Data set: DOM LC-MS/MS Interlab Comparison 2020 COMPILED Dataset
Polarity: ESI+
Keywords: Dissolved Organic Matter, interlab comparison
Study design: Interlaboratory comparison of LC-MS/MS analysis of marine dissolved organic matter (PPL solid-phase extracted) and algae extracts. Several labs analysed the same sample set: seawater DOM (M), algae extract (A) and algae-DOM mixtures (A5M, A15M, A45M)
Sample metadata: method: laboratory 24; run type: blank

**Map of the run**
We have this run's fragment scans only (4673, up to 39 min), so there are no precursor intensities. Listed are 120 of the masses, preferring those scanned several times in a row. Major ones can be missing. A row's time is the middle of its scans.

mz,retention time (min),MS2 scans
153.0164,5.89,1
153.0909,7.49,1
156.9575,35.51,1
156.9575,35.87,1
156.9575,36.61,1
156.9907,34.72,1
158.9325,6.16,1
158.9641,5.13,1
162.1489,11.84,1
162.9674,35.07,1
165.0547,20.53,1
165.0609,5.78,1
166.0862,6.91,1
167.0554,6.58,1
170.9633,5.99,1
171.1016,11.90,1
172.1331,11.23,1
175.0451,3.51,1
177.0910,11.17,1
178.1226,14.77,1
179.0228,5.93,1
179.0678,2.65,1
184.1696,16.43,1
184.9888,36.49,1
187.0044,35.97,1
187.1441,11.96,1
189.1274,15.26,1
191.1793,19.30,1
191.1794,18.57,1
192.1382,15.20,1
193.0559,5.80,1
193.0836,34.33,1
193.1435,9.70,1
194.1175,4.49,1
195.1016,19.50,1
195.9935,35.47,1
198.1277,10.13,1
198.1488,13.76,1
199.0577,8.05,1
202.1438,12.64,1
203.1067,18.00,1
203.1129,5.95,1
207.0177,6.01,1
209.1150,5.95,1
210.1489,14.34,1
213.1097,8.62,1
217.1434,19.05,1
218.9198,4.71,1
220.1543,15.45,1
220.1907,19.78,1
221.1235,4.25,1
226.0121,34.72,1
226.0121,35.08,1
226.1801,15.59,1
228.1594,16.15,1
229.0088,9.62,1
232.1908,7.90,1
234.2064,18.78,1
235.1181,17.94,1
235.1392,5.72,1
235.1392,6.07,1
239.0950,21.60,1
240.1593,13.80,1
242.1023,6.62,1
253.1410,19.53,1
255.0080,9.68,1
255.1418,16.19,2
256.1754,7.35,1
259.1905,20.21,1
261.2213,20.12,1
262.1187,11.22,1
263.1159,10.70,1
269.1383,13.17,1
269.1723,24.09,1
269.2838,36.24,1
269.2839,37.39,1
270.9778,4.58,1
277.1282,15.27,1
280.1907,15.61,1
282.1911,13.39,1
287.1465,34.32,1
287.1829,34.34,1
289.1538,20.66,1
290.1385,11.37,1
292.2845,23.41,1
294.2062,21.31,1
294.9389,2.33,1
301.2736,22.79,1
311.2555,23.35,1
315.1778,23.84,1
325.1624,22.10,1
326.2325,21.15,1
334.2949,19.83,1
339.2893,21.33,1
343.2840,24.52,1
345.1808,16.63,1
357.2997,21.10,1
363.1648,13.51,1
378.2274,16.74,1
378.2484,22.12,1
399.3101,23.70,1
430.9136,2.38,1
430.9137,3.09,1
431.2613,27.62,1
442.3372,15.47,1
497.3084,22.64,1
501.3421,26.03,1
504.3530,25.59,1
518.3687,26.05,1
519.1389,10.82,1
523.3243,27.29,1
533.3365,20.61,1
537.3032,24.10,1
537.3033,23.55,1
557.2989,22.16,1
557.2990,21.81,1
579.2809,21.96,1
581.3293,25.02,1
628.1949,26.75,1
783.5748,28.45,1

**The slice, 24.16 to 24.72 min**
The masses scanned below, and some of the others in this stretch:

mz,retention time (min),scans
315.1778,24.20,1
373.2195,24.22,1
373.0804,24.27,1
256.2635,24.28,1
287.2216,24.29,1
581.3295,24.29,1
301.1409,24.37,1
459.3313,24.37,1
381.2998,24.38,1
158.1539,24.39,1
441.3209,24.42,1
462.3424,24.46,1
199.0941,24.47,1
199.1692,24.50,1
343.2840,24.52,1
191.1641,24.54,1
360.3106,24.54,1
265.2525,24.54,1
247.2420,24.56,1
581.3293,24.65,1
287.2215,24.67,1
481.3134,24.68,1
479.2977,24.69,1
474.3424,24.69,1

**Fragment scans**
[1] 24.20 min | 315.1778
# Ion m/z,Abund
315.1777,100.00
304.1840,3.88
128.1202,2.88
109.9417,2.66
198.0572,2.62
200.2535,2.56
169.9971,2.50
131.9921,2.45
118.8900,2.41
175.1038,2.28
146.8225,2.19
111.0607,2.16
Tentative composition C14H28NaO6+.

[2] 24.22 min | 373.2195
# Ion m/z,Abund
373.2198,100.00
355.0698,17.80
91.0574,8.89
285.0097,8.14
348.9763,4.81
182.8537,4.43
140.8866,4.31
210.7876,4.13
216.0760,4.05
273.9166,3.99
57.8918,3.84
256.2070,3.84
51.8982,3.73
Reads as siloxane background ion. A better scan would help confirm this. (p = 0.93)

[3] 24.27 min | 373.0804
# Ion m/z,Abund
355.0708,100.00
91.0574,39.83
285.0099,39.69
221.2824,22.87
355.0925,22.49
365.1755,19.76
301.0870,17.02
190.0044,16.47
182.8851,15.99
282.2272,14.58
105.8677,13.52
Reads as siloxane background ion. A better scan would help confirm this. (p = 0.93)

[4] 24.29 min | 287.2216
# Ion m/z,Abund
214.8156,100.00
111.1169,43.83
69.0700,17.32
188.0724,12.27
Tentative composition C16H31O4+.

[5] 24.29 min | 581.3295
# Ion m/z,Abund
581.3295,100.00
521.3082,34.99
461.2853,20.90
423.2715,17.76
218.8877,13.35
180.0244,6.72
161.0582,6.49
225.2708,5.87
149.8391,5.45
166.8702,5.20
Precursor loses C2H4O2 to 521.3082.

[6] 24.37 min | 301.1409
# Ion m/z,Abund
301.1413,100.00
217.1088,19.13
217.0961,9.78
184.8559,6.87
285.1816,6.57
Composition C16H22NaO4+; not identified further. This ion alone may not settle the call.

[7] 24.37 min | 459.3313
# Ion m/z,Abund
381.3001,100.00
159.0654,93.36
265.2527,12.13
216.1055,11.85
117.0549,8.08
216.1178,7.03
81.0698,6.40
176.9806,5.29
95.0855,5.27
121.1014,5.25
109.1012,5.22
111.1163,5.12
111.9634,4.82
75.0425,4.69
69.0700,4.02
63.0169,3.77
Tentative composition C25H47O7+.
Assigned peaks:
69.0700 = C5H9+
81.0698 = C6H9+
95.0855 = C7H11+
109.1012 = C8H13+
111.1163 = C8H15+
117.0549 = C5H9O3+
121.1014 = C9H13+
159.0654 = C7H11O4+
265.2527 = C18H33O+
381.3001 = C23H41O4+

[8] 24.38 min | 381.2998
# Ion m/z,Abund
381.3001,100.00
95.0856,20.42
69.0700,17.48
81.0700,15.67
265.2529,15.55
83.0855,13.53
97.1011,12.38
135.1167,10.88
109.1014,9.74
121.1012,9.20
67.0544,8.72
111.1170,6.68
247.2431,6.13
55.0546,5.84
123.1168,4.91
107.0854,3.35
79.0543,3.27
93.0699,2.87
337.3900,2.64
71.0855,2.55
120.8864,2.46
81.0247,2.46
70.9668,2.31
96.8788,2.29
Composition C23H41O4+; not identified further. (p = 1.00). Class: Glycerolipids.
Assigned peaks:
55.0546 = C4H7+
67.0544 = C5H7+
69.0700 = C5H9+
71.0855 = C5H11+
79.0543 = C6H7+
81.0700 = C6H9+
83.0855 = C6H11+
93.0699 = C7H9+
95.0856 = C7H11+
97.1011 = C7H13+
107.0854 = C8H11+
109.1014 = C8H13+
111.1170 = C8H15+
121.1012 = C9H13+
123.1168 = C9H15+
135.1167 = C10H15+
247.2431 = C18H31+
265.2529 = C18H33O+
381.3001 = C23H41O4+ (precursor)

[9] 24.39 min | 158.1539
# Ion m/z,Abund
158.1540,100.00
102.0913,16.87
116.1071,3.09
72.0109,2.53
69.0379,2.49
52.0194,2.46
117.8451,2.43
Ion C9H20NO+, likely [M+H]+ of C9H19NO; structure open. (p = 0.95).
Assigned peaks:
102.0913 = C5H12NO+
116.1071 = C6H14NO+
158.1540 = C9H20NO+ (precursor)

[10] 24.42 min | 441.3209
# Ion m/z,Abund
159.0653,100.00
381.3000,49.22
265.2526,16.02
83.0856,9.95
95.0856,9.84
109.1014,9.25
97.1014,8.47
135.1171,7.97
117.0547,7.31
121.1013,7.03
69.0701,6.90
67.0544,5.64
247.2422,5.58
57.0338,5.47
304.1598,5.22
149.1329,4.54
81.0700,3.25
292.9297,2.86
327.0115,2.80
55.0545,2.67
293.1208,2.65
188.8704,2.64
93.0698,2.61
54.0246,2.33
Ion C25H45O6+, likely [M+H]+ of C25H44O6; structure open. (p = 0.95). Class: Glycerolipids.
Assigned peaks:
57.0338 = C3H5O+
67.0544 = C5H7+
69.0701 = C5H9+
83.0856 = C6H11+
95.0856 = C7H11+
97.1014 = C7H13+
109.1014 = C8H13+
117.0547 = C5H9O3+
121.1013 = C9H13+
135.1171 = C10H15+
149.1329 = C11H17+
159.0653 = C7H11O4+
247.2422 = C18H31+
265.2526 = C18H33O+
381.3000 = C23H41O4+

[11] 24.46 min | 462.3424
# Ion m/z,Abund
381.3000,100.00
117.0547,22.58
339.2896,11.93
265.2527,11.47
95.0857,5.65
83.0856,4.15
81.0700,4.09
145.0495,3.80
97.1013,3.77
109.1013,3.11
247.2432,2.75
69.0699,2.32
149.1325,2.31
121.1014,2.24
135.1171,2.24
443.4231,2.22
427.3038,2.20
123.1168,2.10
Ion C24H48NO7+, likely [M+NH4]+ of C24H44O7; structure open. (p = 0.83).
Assigned peaks:
81.0700 = C6H9+
83.0856 = C6H11+
95.0857 = C7H11+
117.0547 = C5H9O3+
265.2527 = C18H33O+
339.2896 = C21H39O3+
381.3000 = C23H41O4+

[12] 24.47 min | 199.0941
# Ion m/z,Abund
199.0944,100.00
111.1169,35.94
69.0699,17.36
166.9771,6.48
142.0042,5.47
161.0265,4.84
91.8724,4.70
Low-mass fragments fit 69.0699 C5H9+.

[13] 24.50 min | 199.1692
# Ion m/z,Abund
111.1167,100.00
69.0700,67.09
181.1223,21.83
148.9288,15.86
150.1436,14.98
Ion C12H23O2+, likely [M+H]+ of C12H22O2; structure open. (p = 0.86).
Possible structures for C12H22O2 [M+H]+ (probability):
1-Octen-3-yl butyrate, C=CC(CCCCC)OC(=O)CCC (0.34)
none of these (0.66)
Assigned peaks:
69.0700 = C5H9+
111.1167 = C8H15+

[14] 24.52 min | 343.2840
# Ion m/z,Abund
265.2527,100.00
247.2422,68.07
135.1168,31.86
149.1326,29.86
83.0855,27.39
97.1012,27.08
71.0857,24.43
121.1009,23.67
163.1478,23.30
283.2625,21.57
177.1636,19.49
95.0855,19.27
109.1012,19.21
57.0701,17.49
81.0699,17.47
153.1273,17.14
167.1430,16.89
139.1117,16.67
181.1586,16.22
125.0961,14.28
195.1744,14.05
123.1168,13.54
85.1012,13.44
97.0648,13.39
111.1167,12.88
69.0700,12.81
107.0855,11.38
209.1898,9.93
[M+H]+ of C20H38O4; a weak lead is 9-acetyloxyoctadecanoic acid, CCCCCCCCCC(CCCCCCCC(=O)O)OC(C)=O or something close to it. (p = 0.52). Class: Fatty Acyls.
Possible structures for C20H38O4 [M+H]+ (probability):
9-acetyloxyoctadecanoic acid, CCCCCCCCCC(CCCCCCCC(=O)O)OC(C)=O (0.09)
12-acetyloxyoctadecanoic acid, CCCCCCC(CCCCCCCCCCC(=O)O)OC(C)=O (0.07)
8-acetyloxyoctadecanoic acid, CCCCCCCCCCC(CCCCCCC(=O)O)OC(C)=O (0.05)
10-acetyloxyoctadecanoic acid, CCCCCCCCC(CCCCCCCCC(=O)O)OC(C)=O (0.03)
none of these (0.76)
Assigned peaks:
57.0701 = C4H9+
69.0700 = C5H9+
71.0857 = C5H11+
81.0699 = C6H9+
83.0855 = C6H11+
85.1012 = C6H13+
95.0855 = C7H11+
97.0648 = C6H9O+
97.1012 = C7H13+
107.0855 = C8H11+
109.1012 = C8H13+
111.1167 = C8H15+
121.1009 = C9H13+
123.1168 = C9H15+
125.0961 = C8H13O+
135.1168 = C10H15+
139.1117 = C9H15O+
149.1326 = C11H17+
153.1273 = C10H17O+
163.1478 = C12H19+
167.1430 = C11H19O+
177.1636 = C13H21+
181.1586 = C12H21O+
195.1744 = C13H23O+
209.1898 = C14H25O+
247.2422 = C18H31+
265.2527 = C18H33O+
283.2625 = C18H35O2+

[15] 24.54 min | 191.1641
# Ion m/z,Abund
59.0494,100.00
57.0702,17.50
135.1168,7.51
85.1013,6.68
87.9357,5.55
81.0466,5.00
Ion C10H23O3+, likely [M+H]+ of C10H22O3; structure open. (p = 0.98). Class: Organooxygen compounds.
Assigned peaks:
57.0702 = C4H9+
59.0494 = C3H7O+
85.1013 = C6H13+

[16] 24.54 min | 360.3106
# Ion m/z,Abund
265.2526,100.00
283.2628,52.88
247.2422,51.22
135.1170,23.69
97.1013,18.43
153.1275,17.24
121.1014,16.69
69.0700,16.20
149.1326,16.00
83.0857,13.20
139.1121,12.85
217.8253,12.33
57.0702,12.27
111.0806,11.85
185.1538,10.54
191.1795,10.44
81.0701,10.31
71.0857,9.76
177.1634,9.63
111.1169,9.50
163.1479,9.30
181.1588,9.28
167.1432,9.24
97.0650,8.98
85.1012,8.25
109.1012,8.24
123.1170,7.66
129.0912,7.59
Comes out with scan 14, and the two masses fit one molecule, C20H38O4, as [M+H]+ there and [M+NH4]+ here. Going by this scan only: [M+NH4]+ of C20H38O4; a weak lead is 12-acetyloxyoctadecanoic acid, CCCCCCC(CCCCCCCCCCC(=O)O)OC(C)=O or something close to it. (p = 0.51). Class: Fatty Acyls.
Assigned peaks:
57.0702 = C4H9+
69.0700 = C5H9+
71.0857 = C5H11+
81.0701 = C6H9+
83.0857 = C6H11+
85.1012 = C6H13+
97.0650 = C6H9O+
97.1013 = C7H13+
109.1012 = C8H13+
111.0806 = C7H11O+
111.1169 = C8H15+
121.1014 = C9H13+
123.1170 = C9H15+
129.0912 = C7H13O2+
135.1170 = C10H15+
139.1121 = C9H15O+
149.1326 = C11H17+
153.1275 = C10H17O+
163.1479 = C12H19+
167.1432 = C11H19O+
177.1634 = C13H21+
181.1588 = C12H21O+
185.1538 = C11H21O2+
191.1795 = C14H23+
247.2422 = C18H31+
265.2526 = C18H33O+
283.2628 = C18H35O2+

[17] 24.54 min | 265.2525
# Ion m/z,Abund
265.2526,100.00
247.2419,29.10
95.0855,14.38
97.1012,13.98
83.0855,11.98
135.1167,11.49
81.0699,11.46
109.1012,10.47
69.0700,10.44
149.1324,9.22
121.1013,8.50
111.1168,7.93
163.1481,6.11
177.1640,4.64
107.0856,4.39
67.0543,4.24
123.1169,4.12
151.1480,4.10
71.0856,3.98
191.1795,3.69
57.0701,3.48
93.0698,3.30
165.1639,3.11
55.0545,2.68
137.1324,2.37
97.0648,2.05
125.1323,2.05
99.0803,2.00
Composition C18H33O+; not identified further. (p = 1.00). Class: Fatty Acyls.
Assigned peaks:
55.0545 = C4H7+
57.0701 = C4H9+
67.0543 = C5H7+
69.0700 = C5H9+
71.0856 = C5H11+
81.0699 = C6H9+
83.0855 = C6H11+
93.0698 = C7H9+
95.0855 = C7H11+
97.0648 = C6H9O+
97.1012 = C7H13+
99.0803 = C6H11O+
107.0856 = C8H11+
109.1012 = C8H13+
111.1168 = C8H15+
121.1013 = C9H13+
123.1169 = C9H15+
125.1323 = C9H17+
135.1167 = C10H15+
137.1324 = C10H17+
149.1324 = C11H17+
151.1480 = C11H19+
163.1481 = C12H19+
165.1639 = C12H21+
177.1640 = C13H21+
191.1795 = C14H23+
247.2419 = C18H31+
265.2526 = C18H33O+ (precursor)

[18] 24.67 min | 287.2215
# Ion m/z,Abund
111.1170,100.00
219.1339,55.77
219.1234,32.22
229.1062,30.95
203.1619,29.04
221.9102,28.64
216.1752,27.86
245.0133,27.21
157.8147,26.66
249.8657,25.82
Tentatively 2,2,4-Trimethyl-1,3-pentadienol diisobutyrate, CC(C)C(=O)OCC(C)(C)C(OC(=O)C(C)C)C(C)C (C16H30O4, [M+H]+).

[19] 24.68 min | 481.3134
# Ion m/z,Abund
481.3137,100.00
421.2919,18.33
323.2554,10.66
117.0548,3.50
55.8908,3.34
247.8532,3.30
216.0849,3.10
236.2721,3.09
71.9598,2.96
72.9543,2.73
Ion C25H46NaO7+, likely [M+Na]+ of C25H46O7; structure open. This ion alone may not settle the call. (p = 0.82).
Assigned peaks:
117.0548 = C5H9O3+
323.2554 = C18H36NaO3+
421.2919 = C23H42NaO5+
481.3137 = C25H46NaO7+ (precursor)

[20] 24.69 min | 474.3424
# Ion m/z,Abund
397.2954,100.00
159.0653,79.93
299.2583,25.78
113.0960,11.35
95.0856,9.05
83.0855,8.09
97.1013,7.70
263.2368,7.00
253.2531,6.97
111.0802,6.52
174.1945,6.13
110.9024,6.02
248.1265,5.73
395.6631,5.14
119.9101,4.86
Tentative composition C25H48NO7+.
Assigned peaks:
83.0855 = C6H11+
95.0856 = C7H11+
97.1013 = C7H13+
111.0802 = C7H11O+
113.0960 = C7H13O+
159.0653 = C7H11O4+
253.2531 = C17H33O+
263.2368 = C18H31O+
299.2583 = C18H35O3+
397.2954 = C23H41O5+

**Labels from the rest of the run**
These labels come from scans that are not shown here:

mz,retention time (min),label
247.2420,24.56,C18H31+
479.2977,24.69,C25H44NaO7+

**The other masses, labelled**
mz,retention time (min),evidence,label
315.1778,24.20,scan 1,tentatively C14H28NaO6+
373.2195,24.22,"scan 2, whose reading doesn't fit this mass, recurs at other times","unknown (perhaps background, or a peak's tail)"
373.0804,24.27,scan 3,probably a siloxane background ion
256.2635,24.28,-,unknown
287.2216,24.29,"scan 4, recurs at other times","tentatively C16H31O4+ (perhaps background, or a peak's tail)"
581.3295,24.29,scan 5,unknown
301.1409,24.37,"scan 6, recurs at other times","probably C16H22NaO4+ (perhaps background, or a peak's tail)"
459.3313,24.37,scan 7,tentatively C25H47O7+
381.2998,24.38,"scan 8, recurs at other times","C23H41O4+ (perhaps background, or a peak's tail)"
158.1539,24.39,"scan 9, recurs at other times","probably C9H19NO [M+H]+ (perhaps background, or a peak's tail)"
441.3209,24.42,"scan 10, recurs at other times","probably C25H44O6 [M+H]+ (perhaps background, or a peak's tail)"
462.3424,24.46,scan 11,probably C24H44O7 [M+NH4]+
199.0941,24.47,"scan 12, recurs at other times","unknown (perhaps background, or a peak's tail)"
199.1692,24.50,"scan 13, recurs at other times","probably C12H22O2 [M+H]+ (perhaps background, or a peak's tail)"
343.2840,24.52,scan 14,"tentatively 9-acetyloxyoctadecanoic acid or an isomer, C20H38O4 [M+H]+"
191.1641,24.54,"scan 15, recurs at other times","probably C10H22O3 [M+H]+ (perhaps background, or a peak's tail)"
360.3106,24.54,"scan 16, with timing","tentatively 12-acetyloxyoctadecanoic acid or an isomer, C20H38O4 [M+NH4]+, though it may just be [M+NH4]+ of the molecule that gives 343.2840 (tentatively 9-acetyloxyoctadecanoic acid or an isomer)"
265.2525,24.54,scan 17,C18H33O+
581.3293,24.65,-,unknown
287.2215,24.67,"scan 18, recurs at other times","tentatively 2,2,4-Trimethyl-1,3-pentadienol diisobutyrate, C16H30O4 [M+H]+, usually a lab contaminant (perhaps background, or a peak's tail)"
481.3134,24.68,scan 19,probably C25H46O7 [M+Na]+
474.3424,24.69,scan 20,tentatively C25H48NO7+